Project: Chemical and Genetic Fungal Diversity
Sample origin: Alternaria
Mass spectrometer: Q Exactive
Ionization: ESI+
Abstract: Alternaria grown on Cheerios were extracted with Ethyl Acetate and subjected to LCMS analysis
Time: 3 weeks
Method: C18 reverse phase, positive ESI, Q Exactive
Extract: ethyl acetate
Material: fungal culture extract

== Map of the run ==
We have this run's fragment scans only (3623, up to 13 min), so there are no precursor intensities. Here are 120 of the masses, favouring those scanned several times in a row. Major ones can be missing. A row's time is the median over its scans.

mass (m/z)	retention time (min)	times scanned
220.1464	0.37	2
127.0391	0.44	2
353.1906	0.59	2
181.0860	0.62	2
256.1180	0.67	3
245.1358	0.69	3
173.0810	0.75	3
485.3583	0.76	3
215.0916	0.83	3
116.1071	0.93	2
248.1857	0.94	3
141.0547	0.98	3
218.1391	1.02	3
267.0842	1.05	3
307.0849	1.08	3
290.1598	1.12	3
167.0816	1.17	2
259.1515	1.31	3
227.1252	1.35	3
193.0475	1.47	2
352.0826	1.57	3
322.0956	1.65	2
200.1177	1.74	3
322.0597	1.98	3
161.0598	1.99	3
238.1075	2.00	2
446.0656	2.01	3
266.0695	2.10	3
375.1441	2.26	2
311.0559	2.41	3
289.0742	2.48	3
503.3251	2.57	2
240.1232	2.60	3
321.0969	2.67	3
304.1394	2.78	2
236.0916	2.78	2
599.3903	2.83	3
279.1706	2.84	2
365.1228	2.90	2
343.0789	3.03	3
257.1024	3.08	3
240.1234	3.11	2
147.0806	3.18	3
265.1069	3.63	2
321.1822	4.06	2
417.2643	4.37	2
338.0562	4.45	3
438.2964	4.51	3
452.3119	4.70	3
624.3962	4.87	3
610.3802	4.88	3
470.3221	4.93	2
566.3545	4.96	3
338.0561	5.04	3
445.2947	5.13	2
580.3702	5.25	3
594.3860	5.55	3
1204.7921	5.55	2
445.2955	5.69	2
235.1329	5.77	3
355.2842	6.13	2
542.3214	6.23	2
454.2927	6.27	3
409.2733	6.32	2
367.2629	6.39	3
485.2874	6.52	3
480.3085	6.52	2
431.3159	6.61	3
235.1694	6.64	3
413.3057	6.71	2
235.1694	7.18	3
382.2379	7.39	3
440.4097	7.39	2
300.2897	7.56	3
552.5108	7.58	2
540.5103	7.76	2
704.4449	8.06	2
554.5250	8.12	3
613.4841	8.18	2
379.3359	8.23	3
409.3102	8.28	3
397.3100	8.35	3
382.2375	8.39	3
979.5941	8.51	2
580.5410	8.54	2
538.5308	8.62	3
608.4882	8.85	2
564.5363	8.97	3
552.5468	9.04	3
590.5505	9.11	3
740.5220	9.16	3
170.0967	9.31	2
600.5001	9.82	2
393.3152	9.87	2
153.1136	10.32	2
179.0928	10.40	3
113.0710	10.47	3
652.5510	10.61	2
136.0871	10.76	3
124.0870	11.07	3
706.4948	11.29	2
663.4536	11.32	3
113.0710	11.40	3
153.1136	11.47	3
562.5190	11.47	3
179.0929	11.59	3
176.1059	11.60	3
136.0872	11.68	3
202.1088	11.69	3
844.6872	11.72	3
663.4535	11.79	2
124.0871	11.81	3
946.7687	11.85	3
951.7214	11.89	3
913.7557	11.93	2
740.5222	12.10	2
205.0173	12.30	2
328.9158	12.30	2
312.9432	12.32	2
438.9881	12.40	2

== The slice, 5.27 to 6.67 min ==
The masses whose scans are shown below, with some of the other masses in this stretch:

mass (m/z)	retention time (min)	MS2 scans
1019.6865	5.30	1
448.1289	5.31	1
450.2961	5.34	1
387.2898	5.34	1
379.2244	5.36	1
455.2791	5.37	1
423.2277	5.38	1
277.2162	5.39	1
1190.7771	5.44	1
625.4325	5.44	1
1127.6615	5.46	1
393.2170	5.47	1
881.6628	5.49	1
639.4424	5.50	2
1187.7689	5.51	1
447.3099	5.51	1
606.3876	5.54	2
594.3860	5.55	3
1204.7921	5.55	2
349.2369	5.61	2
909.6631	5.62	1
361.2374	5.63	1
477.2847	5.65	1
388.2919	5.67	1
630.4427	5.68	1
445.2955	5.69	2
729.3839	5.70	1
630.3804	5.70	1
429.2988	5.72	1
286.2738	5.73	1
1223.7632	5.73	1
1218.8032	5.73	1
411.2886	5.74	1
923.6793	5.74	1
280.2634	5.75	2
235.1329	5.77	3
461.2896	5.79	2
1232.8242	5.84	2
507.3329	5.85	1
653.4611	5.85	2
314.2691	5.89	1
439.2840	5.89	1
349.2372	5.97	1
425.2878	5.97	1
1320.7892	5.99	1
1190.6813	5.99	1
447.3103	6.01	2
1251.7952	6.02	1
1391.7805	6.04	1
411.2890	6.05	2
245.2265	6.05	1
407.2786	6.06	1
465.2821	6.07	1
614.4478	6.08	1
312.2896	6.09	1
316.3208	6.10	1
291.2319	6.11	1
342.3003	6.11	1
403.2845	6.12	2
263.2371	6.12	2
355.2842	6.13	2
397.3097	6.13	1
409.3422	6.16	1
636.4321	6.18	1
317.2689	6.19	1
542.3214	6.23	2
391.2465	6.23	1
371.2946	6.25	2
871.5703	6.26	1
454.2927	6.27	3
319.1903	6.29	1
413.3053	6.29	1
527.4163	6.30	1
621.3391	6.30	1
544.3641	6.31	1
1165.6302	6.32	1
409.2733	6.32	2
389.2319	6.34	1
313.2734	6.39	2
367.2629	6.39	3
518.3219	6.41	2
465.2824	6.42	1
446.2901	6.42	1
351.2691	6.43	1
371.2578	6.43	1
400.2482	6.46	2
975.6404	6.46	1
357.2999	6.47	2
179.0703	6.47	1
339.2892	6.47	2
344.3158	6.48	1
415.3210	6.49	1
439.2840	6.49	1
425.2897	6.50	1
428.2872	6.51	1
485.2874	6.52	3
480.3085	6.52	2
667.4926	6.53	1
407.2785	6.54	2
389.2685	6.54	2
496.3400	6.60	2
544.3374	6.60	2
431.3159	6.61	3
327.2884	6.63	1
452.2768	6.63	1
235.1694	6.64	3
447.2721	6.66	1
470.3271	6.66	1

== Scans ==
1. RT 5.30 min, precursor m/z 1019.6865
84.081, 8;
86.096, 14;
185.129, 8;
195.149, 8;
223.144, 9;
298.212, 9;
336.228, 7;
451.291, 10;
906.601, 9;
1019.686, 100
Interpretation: Low-mass fragments fit 86.096 C5H12N+, 84.081 C5H10N+. No confident formula. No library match.

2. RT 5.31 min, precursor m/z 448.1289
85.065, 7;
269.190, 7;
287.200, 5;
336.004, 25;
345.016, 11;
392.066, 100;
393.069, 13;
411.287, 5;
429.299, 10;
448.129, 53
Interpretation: Reads as metal adduct ion. Confidence 0.50.

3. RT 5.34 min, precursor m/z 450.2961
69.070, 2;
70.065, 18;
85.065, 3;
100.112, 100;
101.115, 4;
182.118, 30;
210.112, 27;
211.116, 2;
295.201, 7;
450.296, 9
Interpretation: Candidate ion formulas, none certain: C24H40N3O5+, score 0.84. The first would be C24H39N3O5 as [M+H]+. Under C24H40N3O5+: assigned product ions: 295.201 C16H27N2O3+, 210.112 C11H16NO3+, 182.118 C10H16NO2+, 100.112 C6H14N+, 70.065 C4H8N+. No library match.

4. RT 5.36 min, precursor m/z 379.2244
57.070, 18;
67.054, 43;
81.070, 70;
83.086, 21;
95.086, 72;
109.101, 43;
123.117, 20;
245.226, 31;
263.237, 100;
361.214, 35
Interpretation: Losses from the precursor: H2O to 361.214. Low-mass fragments fit 123.117 C9H15+, 109.101 C8H13+, 95.086 C7H11+, 83.086 C6H11+, 81.070 C6H9+, 67.054 C5H7+, 57.070 C4H9+. Candidate ion formulas, none certain: C23H32NaO3+, score 0.22. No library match.

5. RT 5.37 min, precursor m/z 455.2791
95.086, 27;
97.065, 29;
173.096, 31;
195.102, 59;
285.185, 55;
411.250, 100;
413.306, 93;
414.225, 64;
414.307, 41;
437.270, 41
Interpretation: Low-mass fragments fit 97.065 C6H9O+, 95.086 C7H11+. No confident formula. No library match.

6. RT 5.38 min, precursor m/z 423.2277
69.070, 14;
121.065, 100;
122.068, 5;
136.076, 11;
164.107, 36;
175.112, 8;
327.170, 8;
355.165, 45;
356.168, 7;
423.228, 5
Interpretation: [M+H]+ of C25H30N2O4; probably Alternarizine B, COc1ccc(CC2C(=O)NC(Cc3ccc(OCC=C(C)C)cc3)C(=O)N2C)cc1 or a near isomer. Confidence 0.74. Class: Carboxylic acids and derivatives.
Peak assignments: 69.070 C5H9+ | 121.065 C8H9O+ | 136.076 C8H10NO+ | 164.107 C10H14NO+ | 175.112 C12H15O+ | 327.170 C19H23N2O3+ (C6H8O lost) | 355.165 C20H23N2O4+ (C5H8 lost) | 423.228 precursor

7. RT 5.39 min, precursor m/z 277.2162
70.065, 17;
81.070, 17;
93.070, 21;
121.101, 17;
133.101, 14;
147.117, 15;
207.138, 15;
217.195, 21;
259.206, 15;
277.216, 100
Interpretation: Losses from the precursor: H2O to 259.206, C2H4O2 to 217.195. Low-mass fragments fit 147.117 C11H15+, 133.101 C10H13+, 93.070 C7H9+, 81.070 C6H9+, 70.065 C4H8N+. No confident formula. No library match.

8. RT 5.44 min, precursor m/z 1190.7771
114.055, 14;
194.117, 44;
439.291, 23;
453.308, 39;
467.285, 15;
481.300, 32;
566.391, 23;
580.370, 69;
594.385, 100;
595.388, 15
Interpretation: Low-mass fragments fit 114.055 C5H8NO2+. No confident formula. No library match.

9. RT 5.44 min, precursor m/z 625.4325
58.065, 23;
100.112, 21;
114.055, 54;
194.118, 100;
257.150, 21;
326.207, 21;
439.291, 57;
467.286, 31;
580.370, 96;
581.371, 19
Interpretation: Low-mass fragments fit 114.055 C5H8NO2+, 100.112 C6H14N+, 58.065 C3H8N+. No confident formula. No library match.

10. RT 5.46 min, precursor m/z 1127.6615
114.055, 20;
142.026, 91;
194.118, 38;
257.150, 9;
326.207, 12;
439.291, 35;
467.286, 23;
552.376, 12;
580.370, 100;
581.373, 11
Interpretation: Low-mass fragments fit 114.055 C5H8NO2+. No confident formula. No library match.

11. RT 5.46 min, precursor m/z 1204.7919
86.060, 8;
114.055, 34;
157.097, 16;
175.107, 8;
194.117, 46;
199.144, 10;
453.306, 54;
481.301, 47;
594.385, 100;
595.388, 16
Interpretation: Ion C60H106N11O14+, likely [2M+NH4]+ of C30H51N5O7; structure open. Another ion of the same compound would help confirm this. Confidence 0.75.
Peak assignments: 86.060 C4H8NO+ | 114.055 C5H8NO2+ | 157.097 C7H13N2O2+ | 175.107 C7H15N2O3+ | 194.117 C11H16NO2+ | 199.144 C10H19N2O2+

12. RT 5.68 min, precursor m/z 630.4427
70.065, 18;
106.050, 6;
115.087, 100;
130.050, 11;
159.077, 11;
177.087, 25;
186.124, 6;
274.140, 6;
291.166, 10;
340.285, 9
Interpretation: Low-mass fragments fit 159.077 C6H11N2O3+, 130.050 C5H8NO3+, 115.087 C5H11N2O+, 106.050 C3H8NO3+, 70.065 C4H8N+. Candidate ion formulas, none certain: C31H60N5O8+, score 0.18. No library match.

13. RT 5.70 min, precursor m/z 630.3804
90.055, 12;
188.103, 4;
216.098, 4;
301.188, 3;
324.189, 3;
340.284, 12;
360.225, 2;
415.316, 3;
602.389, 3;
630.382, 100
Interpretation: Low-mass fragments fit 90.055 C3H8NO2+. No confident formula. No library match.

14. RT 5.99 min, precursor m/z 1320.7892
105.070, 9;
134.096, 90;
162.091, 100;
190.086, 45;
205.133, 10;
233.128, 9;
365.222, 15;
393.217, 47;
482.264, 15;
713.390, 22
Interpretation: Low-mass fragments fit 134.096 C9H12N+, 105.070 C8H9+. No confident formula. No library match.

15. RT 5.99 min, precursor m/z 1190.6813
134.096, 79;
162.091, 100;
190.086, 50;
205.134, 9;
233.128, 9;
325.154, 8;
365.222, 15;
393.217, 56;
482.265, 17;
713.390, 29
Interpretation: Low-mass fragments fit 134.096 C9H12N+. No confident formula. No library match.

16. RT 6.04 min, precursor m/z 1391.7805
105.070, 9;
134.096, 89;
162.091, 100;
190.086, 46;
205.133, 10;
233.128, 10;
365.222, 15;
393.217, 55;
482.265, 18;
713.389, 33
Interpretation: Low-mass fragments fit 134.096 C9H12N+, 105.070 C8H9+. No confident formula. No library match.

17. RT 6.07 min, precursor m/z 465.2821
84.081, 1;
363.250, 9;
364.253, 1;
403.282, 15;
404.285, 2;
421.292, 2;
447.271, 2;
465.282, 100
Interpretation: Ion C24H42NaO7+, likely [M+Na]+ of C24H42O7; structure open. Confidence 0.99.
Peak assignments: 363.250 C20H36NaO4+ | 403.282 C23H40NaO4+ (CH2O3 lost) | 421.292 C23H42NaO5+ (CO2 lost) | 447.271 C24H40NaO6+ (H2O lost) | 465.282 precursor

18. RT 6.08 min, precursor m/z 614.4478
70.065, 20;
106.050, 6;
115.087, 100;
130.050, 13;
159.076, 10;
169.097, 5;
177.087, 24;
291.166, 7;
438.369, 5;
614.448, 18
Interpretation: Best ion formula, uncertain: C31H60N5O7+. Confidence 0.59.
Peak assignments: 70.065 C4H8N+ | 106.050 C3H8NO3+ | 115.087 C5H11N2O+ | 130.050 C5H8NO3+ | 159.076 C6H11N2O3+ | 169.097 C8H13N2O2+ | 177.087 C6H13N2O4+ | 291.166 C11H23N4O5+ | 438.369 C25H48N3O3+ | 614.448 precursor

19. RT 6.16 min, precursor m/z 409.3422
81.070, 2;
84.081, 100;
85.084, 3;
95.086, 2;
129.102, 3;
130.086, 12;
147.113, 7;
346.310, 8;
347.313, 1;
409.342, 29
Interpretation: Ion C24H45N2O3+, likely [M+H]+ of C24H44N2O3; structure open. Confidence 0.99. Class: Carboxylic acids and derivatives.
Peak assignments: 84.081 C5H10N+ | 130.086 C6H12NO2+ | 147.113 C6H15N2O2+ | 346.310 C23H40NO+ (CH5NO2 lost) | 409.342 precursor

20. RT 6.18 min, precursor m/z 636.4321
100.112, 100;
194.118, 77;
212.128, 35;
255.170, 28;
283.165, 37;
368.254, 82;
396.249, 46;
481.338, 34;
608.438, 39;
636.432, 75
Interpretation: Ion C33H58N5O7+, likely [M+H]+ of C33H57N5O7; structure open. Confidence 1.00. Class: Peptidomimetics.
Peak assignments: 100.112 C6H14N+ | 194.118 C11H16NO2+ | 212.128 C11H18NO3+ | 255.170 C13H23N2O3+ | 283.165 C14H23N2O4+ | 368.254 C19H34N3O4+ | 396.249 C20H34N3O5+ | 481.338 C25H45N4O5+ | 608.438 C32H58N5O6+ (CO lost) | 636.432 precursor

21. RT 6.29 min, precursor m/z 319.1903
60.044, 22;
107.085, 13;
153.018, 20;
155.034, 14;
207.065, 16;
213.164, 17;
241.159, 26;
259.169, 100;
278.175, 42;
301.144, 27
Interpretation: The ion is C19H27O4+. Confidence 0.94.
Peak assignments: 107.085 C8H11+ | 153.018 C7H5O4+ | 155.034 C7H7O4+ | 207.065 C11H11O4+ | 213.164 C16H21+ | 241.159 C17H21O+ (C2H6O3 lost) | 259.169 C17H23O2+ (C2H4O2 lost)
Candidates, with the chance of each: CC(=O)OC1CCC2C3CCC4OC(=O)C=CC4C3CCC12C as [M+H]+ (31%) | C=C1C(=O)OC2C1CCC(C)(OC(C)=O)C1(C)CCC(=C)C21C as [M+H]+ (20%) | CC(=O)OC1CCC2C3CCC(C(C)=O)C(C(=O)O)C3CCC12C as [M+H-H2O]+ (8%) | not listed (41%)

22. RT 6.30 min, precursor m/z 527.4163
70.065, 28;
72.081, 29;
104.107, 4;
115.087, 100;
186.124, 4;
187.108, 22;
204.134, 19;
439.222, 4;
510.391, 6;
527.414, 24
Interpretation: The ion is C28H55N4O5+. Confidence 0.91. Class: Carboxylic acids and derivatives.
Peak assignments: 70.065 C4H8N+ | 72.081 C4H10N+ | 104.107 C5H14NO+ | 115.087 C5H11N2O+ | 187.108 C8H15N2O3+ | 204.134 C8H18N3O3+ | 510.391 C28H52N3O5+ (NH3 lost) | 527.414 precursor

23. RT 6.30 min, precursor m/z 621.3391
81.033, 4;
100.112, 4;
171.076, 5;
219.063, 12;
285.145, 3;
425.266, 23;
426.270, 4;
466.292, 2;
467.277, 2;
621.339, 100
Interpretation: Low-mass fragments fit 171.076 C7H11N2O3+, 100.112 C6H14N+, 81.033 C5H5O+. No confident formula. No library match.

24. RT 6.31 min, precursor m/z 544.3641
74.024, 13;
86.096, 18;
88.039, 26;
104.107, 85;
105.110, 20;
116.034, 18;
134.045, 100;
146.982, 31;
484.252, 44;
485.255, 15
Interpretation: Best ion formula, uncertain: C32H50NO6+. Another ion of the same compound would help confirm this. Confidence 0.55.
Peak assignments: 74.024 C2H4NO2+ | 86.096 C5H12N+ | 88.039 C3H6NO2+ | 104.107 C5H14NO+ | 116.034 C4H6NO3+ | 134.045 C4H8NO4+

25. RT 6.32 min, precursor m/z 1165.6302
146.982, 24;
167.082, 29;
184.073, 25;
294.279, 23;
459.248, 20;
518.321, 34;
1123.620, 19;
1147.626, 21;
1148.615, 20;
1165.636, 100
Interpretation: Losses from the precursor: C2H2O to 1123.620. Low-mass fragments fit 167.082 C8H11N2O2+. No confident formula. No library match.

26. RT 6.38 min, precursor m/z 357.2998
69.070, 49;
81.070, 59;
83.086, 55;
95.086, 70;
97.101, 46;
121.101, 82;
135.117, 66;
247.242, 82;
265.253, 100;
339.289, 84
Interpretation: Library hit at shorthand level: MG 18:1 | C21H40O4 | [M+H]+.
Peak assignments: 69.070 C5H9+ | 81.070 C6H9+ | 83.086 C6H11+ | 95.086 C7H11+ | 97.101 C7H13+ | 135.117 C10H15+ | 247.242 C18H31+ | 265.253 C18H33O+ (C3H8O3 lost) | 339.289 C21H39O3+ (H2O lost)

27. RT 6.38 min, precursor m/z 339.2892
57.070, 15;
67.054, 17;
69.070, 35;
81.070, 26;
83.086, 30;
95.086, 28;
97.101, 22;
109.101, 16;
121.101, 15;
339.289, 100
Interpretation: The ion is C21H39O3+. Confidence 1.00. Class: Glycerolipids. May be an in-source fragment.
Peak assignments: 57.070 C4H9+ | 67.054 C5H7+ | 69.070 C5H9+ | 81.070 C6H9+ | 83.086 C6H11+ | 95.086 C7H11+ | 97.101 C7H13+ | 109.101 C8H13+ | 339.289 precursor

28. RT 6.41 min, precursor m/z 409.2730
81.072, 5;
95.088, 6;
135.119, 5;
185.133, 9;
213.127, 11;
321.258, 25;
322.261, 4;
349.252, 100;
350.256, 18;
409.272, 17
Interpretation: The ion is C27H37O3+. Confidence 0.96.
Peak assignments: 185.133 C14H17+ | 213.127 C15H17O+ | 321.258 C24H33+ (C3H4O3 lost) | 349.252 C25H33O+ (C2H4O2 lost) | 409.272 precursor

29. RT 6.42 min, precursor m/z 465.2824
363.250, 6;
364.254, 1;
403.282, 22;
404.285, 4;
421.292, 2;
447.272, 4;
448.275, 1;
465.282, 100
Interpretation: Ion C24H42NaO7+, likely [M+Na]+ of C24H42O7; structure open. Confidence 0.99.
Peak assignments: 363.250 C20H36NaO4+ | 403.282 C23H40NaO4+ (CH2O3 lost) | 421.292 C23H42NaO5+ (CO2 lost) | 447.272 C24H40NaO6+ (H2O lost) | 465.282 precursor

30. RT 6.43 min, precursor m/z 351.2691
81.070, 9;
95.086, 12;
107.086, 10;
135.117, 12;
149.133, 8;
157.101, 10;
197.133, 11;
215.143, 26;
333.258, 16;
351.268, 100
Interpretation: Best ion formula, uncertain: C25H35O+. Confidence 0.80.
Peak assignments: 81.070 C6H9+ | 95.086 C7H11+ | 107.086 C8H11+ | 135.117 C10H15+ | 149.133 C11H17+ | 157.101 C12H13+ | 197.133 C15H17+ | 215.143 C15H19O+ | 333.258 C25H33+ (H2O lost) | 351.268 precursor

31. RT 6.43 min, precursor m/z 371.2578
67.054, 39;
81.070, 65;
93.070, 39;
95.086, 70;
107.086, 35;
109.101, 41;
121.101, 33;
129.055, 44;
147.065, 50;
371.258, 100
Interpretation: The ion is C24H35O3+. Confidence 0.98.
Peak assignments: 67.054 C5H7+ | 81.070 C6H9+ | 93.070 C7H9+ | 95.086 C7H11+ | 107.086 C8H11+ | 109.101 C8H13+ | 129.055 C6H9O3+ | 371.258 precursor

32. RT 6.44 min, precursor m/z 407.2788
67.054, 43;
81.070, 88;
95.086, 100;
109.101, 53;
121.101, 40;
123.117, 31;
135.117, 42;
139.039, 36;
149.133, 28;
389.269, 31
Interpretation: Best ion formula, uncertain: C24H39O5+. Confidence 0.78.
Peak assignments: 67.054 C5H7+ | 81.070 C6H9+ | 95.086 C7H11+ | 109.101 C8H13+ | 123.117 C9H15+ | 135.117 C10H15+ | 139.039 C7H7O3+ | 149.133 C11H17+ | 389.269 C24H37O4+ (H2O lost)

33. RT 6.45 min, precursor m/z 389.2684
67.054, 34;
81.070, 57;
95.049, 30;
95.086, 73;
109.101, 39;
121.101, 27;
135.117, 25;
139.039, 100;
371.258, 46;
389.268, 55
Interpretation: The ion is C24H37O4+. Confidence 0.98.
Peak assignments: 67.054 C5H7+ | 81.070 C6H9+ | 95.049 C6H7O+ | 95.086 C7H11+ | 109.101 C8H13+ | 135.117 C10H15+ | 139.039 C7H7O3+ | 371.258 C24H35O3+ (H2O lost) | 389.268 precursor

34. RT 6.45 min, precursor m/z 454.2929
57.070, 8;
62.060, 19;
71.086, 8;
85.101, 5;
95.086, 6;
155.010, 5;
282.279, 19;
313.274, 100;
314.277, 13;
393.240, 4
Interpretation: [M+H]+ of LPE 16:0, C21H44NO7P (rule-based lipid annotation). The spectrum gives chain length, not branching or attachment site.
Peak assignments: 57.070 C4H9+ | 62.060 C2H8NO+ | 71.086 C5H11+ | 85.101 C6H13+ | 95.086 C7H11+ | 155.010 C3H8O5P+ | 282.279 C18H36NO+ | 313.274 C19H37O3+ | 393.240 C19H38O6P+ (C2H7NO lost)

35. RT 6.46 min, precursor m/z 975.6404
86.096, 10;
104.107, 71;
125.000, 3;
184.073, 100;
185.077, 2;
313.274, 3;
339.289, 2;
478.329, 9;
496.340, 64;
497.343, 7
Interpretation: Low-mass fragments fit 104.107 C5H14NO+, 86.096 C5H12N+. No confident formula. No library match.

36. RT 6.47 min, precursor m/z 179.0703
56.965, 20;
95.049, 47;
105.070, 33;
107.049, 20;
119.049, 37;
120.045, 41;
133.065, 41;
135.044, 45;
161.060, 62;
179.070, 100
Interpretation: The ion is C10H11O3+. May be an in-source fragment. Confidence 1.00.
Peak assignments: 95.049 C6H7O+ (C4H4O2 lost) | 105.070 C8H9+ (C2H2O3 lost) | 107.049 C7H7O+ (C3H4O2 lost) | 119.049 C8H7O+ (C2H4O2 lost) | 133.065 C9H9O+ (CH2O2 lost) | 135.044 C8H7O2+ (C2H4O lost) | 161.060 C10H9O2+ (H2O lost) | 179.070 precursor

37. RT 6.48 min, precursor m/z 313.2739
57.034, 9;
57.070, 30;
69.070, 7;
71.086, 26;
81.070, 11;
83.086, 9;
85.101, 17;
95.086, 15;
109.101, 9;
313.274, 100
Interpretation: The ion is C19H37O3+. Confidence 1.00. Class: Glycerolipids.
Peak assignments: 57.034 C3H5O+ | 57.070 C4H9+ | 69.070 C5H9+ | 71.086 C5H11+ | 81.070 C6H9+ | 83.086 C6H11+ | 85.101 C6H13+ | 95.086 C7H11+ | 109.101 C8H13+ | 313.274 precursor

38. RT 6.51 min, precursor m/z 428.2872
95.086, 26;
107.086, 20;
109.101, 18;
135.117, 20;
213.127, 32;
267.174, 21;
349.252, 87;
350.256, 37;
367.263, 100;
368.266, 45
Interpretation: Best ion formula, uncertain: C27H39O4+. What was isolated is the M+1 isotope of that ion. Confidence 0.77.

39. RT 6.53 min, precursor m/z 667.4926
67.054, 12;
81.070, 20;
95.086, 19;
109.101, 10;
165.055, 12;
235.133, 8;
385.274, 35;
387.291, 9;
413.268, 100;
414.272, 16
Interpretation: Candidate ion formulas, none certain: C42H67O6+, score 0.89. The first would be C42H66O6 as [M+H]+. Under C42H67O6+: assigned ions: 413.268 C26H37O4+, 385.274 C25H37O3+, 235.133 C14H19O3+, 165.055 C9H9O3+, 109.101 C8H13+, 95.086 C7H11+, 81.070 C6H9+, 67.054 C5H7+. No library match.

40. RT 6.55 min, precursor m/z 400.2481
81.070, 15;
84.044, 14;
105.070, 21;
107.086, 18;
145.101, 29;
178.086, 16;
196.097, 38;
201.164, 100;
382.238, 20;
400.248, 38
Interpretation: [M+H]+ of C24H33NO4. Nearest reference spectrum Altersetin, CC=CC=CC1C=CC2CC(C)CCC2C1(C)C(O)=C1C(=O)C(C(C)O)N=C1O; the fit is partial, so an isomer is as likely. The spectrum does not separate it from CC=CC=CC1C=CC2CC(C)CCC2C1(C)C(=O)c1c(O)[nH]c(C(C)O)c1O.
Peak assignments: 81.070 C6H9+ | 84.044 C4H6NO+ | 105.070 C8H9+ | 107.086 C8H11+ | 145.101 C11H13+ | 178.086 C10H12NO2+ | 196.097 C10H14NO3+ | 201.164 C15H21+ | 382.238 C24H32NO3+ (H2O lost) | 400.248 precursor

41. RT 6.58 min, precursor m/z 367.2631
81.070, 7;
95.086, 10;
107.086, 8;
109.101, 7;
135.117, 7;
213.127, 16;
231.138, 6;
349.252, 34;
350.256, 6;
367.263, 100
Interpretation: The ion is C25H35O2+. Confidence 1.00.
Peak assignments: 81.070 C6H9+ | 95.086 C7H11+ | 107.086 C8H11+ | 109.101 C8H13+ | 135.117 C10H15+ | 213.127 C15H17O+ | 231.138 C15H19O2+ | 349.252 C25H33O+ (H2O lost) | 367.263 precursor

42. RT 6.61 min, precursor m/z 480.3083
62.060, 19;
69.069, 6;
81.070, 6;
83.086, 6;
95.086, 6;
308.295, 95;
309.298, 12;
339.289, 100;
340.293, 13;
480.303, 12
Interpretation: [M+H]+ of LPE 18:1, C23H46NO7P (rule-based lipid annotation). The chain is known only by its carbons and double bonds.
Peak assignments: 62.060 C2H8NO+ | 69.069 C5H9+ | 81.070 C6H9+ | 83.086 C6H11+ | 95.086 C7H11+ | 308.295 C20H38NO+ | 339.289 C21H39O3+ | 480.303 precursor

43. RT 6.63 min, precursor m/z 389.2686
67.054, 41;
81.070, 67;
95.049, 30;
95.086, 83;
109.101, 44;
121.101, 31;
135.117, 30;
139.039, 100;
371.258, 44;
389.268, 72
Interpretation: The ion is C24H37O4+. Confidence 0.98.
Peak assignments: 67.054 C5H7+ | 81.070 C6H9+ | 95.049 C6H7O+ | 95.086 C7H11+ | 109.101 C8H13+ | 135.117 C10H15+ | 139.039 C7H7O3+ | 371.258 C24H35O3+ (H2O lost) | 389.268 precursor

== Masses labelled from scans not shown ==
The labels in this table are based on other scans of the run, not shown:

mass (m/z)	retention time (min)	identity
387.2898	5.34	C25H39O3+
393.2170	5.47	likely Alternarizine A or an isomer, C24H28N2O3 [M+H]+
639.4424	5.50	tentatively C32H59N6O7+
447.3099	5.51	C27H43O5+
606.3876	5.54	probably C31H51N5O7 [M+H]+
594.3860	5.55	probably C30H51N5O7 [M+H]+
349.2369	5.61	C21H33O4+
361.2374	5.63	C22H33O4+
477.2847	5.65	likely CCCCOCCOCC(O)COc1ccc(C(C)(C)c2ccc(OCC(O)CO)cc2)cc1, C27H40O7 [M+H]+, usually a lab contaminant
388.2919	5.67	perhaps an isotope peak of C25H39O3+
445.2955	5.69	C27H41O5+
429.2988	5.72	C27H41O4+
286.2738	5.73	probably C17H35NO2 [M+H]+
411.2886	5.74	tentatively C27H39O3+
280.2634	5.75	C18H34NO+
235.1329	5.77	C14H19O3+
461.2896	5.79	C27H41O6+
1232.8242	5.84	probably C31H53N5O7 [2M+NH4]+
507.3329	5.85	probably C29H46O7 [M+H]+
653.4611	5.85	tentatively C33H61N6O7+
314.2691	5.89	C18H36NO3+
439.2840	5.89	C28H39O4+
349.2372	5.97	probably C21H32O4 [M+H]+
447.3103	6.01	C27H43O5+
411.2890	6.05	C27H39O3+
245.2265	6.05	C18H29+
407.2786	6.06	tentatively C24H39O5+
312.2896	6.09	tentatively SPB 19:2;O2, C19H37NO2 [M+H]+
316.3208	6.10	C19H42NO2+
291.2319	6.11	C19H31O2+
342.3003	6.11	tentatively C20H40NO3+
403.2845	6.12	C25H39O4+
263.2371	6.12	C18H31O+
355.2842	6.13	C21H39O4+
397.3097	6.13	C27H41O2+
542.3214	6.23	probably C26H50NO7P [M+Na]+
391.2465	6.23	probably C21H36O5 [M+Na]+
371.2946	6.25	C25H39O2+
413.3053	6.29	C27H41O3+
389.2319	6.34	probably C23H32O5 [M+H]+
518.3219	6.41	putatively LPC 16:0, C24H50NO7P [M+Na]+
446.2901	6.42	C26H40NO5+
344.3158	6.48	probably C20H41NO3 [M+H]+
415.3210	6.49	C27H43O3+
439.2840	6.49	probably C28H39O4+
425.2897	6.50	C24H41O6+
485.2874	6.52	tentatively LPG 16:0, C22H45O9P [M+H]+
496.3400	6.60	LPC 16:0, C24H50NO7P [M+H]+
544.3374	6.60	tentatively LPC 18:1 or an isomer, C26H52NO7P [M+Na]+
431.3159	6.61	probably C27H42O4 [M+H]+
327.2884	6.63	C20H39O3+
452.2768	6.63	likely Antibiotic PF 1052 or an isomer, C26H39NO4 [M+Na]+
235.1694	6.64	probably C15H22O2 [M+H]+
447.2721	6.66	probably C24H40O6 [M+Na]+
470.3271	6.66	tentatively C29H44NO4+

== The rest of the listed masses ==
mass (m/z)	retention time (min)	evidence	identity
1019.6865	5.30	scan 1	no label
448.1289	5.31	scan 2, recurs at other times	probably a metal adduct ion (perhaps background, or a peak's tail)
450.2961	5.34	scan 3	no label
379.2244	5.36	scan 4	no label
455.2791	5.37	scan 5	no label
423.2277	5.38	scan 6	likely Alternarizine B or an isomer, C25H30N2O4 [M+H]+
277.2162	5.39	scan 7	no label
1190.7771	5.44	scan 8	no label
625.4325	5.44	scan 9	no label
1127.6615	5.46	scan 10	no label
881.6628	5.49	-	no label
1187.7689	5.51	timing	probably [2M+H]+ of the molecule that gives 594.3860 (C30H51N5O7)
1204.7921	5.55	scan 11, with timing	probably [2M+NH4]+ of the molecule that gives 594.3860 (C30H51N5O7)
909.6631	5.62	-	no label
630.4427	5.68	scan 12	no label
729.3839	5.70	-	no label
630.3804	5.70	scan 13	no label
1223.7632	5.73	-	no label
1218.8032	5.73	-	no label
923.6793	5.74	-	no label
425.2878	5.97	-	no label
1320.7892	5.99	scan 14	no label
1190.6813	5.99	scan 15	no label
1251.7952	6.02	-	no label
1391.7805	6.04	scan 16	no label
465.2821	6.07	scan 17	probably C24H42O7 [M+Na]+
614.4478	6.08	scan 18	tentatively C31H60N5O7+
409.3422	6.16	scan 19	probably C24H44N2O3 [M+H]+
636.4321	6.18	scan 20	probably C33H57N5O7 [M+H]+
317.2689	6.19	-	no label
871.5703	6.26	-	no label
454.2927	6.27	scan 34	LPE 16:0, C21H44NO7P [M+H]+
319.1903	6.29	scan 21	C19H27O4+
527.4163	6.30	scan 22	C28H55N4O5+
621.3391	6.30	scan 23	no label
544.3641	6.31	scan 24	tentatively C32H50NO6+
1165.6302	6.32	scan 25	no label
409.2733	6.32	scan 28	C27H37O3+
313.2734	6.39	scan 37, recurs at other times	C19H37O3+ (perhaps background, or a peak's tail)
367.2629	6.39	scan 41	C25H35O2+
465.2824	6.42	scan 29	probably C24H42O7 [M+Na]+
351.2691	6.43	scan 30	tentatively C25H35O+
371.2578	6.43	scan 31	C24H35O3+
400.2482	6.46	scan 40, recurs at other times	tentatively Altersetin or an isomer, C24H33NO4 [M+H]+ (perhaps background, or a peak's tail)
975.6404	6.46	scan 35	no label
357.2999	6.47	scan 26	putatively MG 18:1, C21H40O4 [M+H]+
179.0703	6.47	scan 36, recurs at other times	C10H11O3+ (perhaps background, or a peak's tail)
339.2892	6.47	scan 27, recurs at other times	C21H39O3+ (perhaps background, or a peak's tail)
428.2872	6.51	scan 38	perhaps an isotope peak of C27H39O4+
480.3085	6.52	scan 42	LPE 18:1, C23H46NO7P [M+H]+
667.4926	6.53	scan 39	no label
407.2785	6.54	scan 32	tentatively C24H39O5+
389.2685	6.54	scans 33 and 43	C24H37O4+

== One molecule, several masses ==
- At 5.55 min, 3 masses probably come from one molecule, C30H51N5O7: 594.3860 [M+H]+, 1187.7689 [2M+H]+ and 1204.7921 [2M+NH4]+.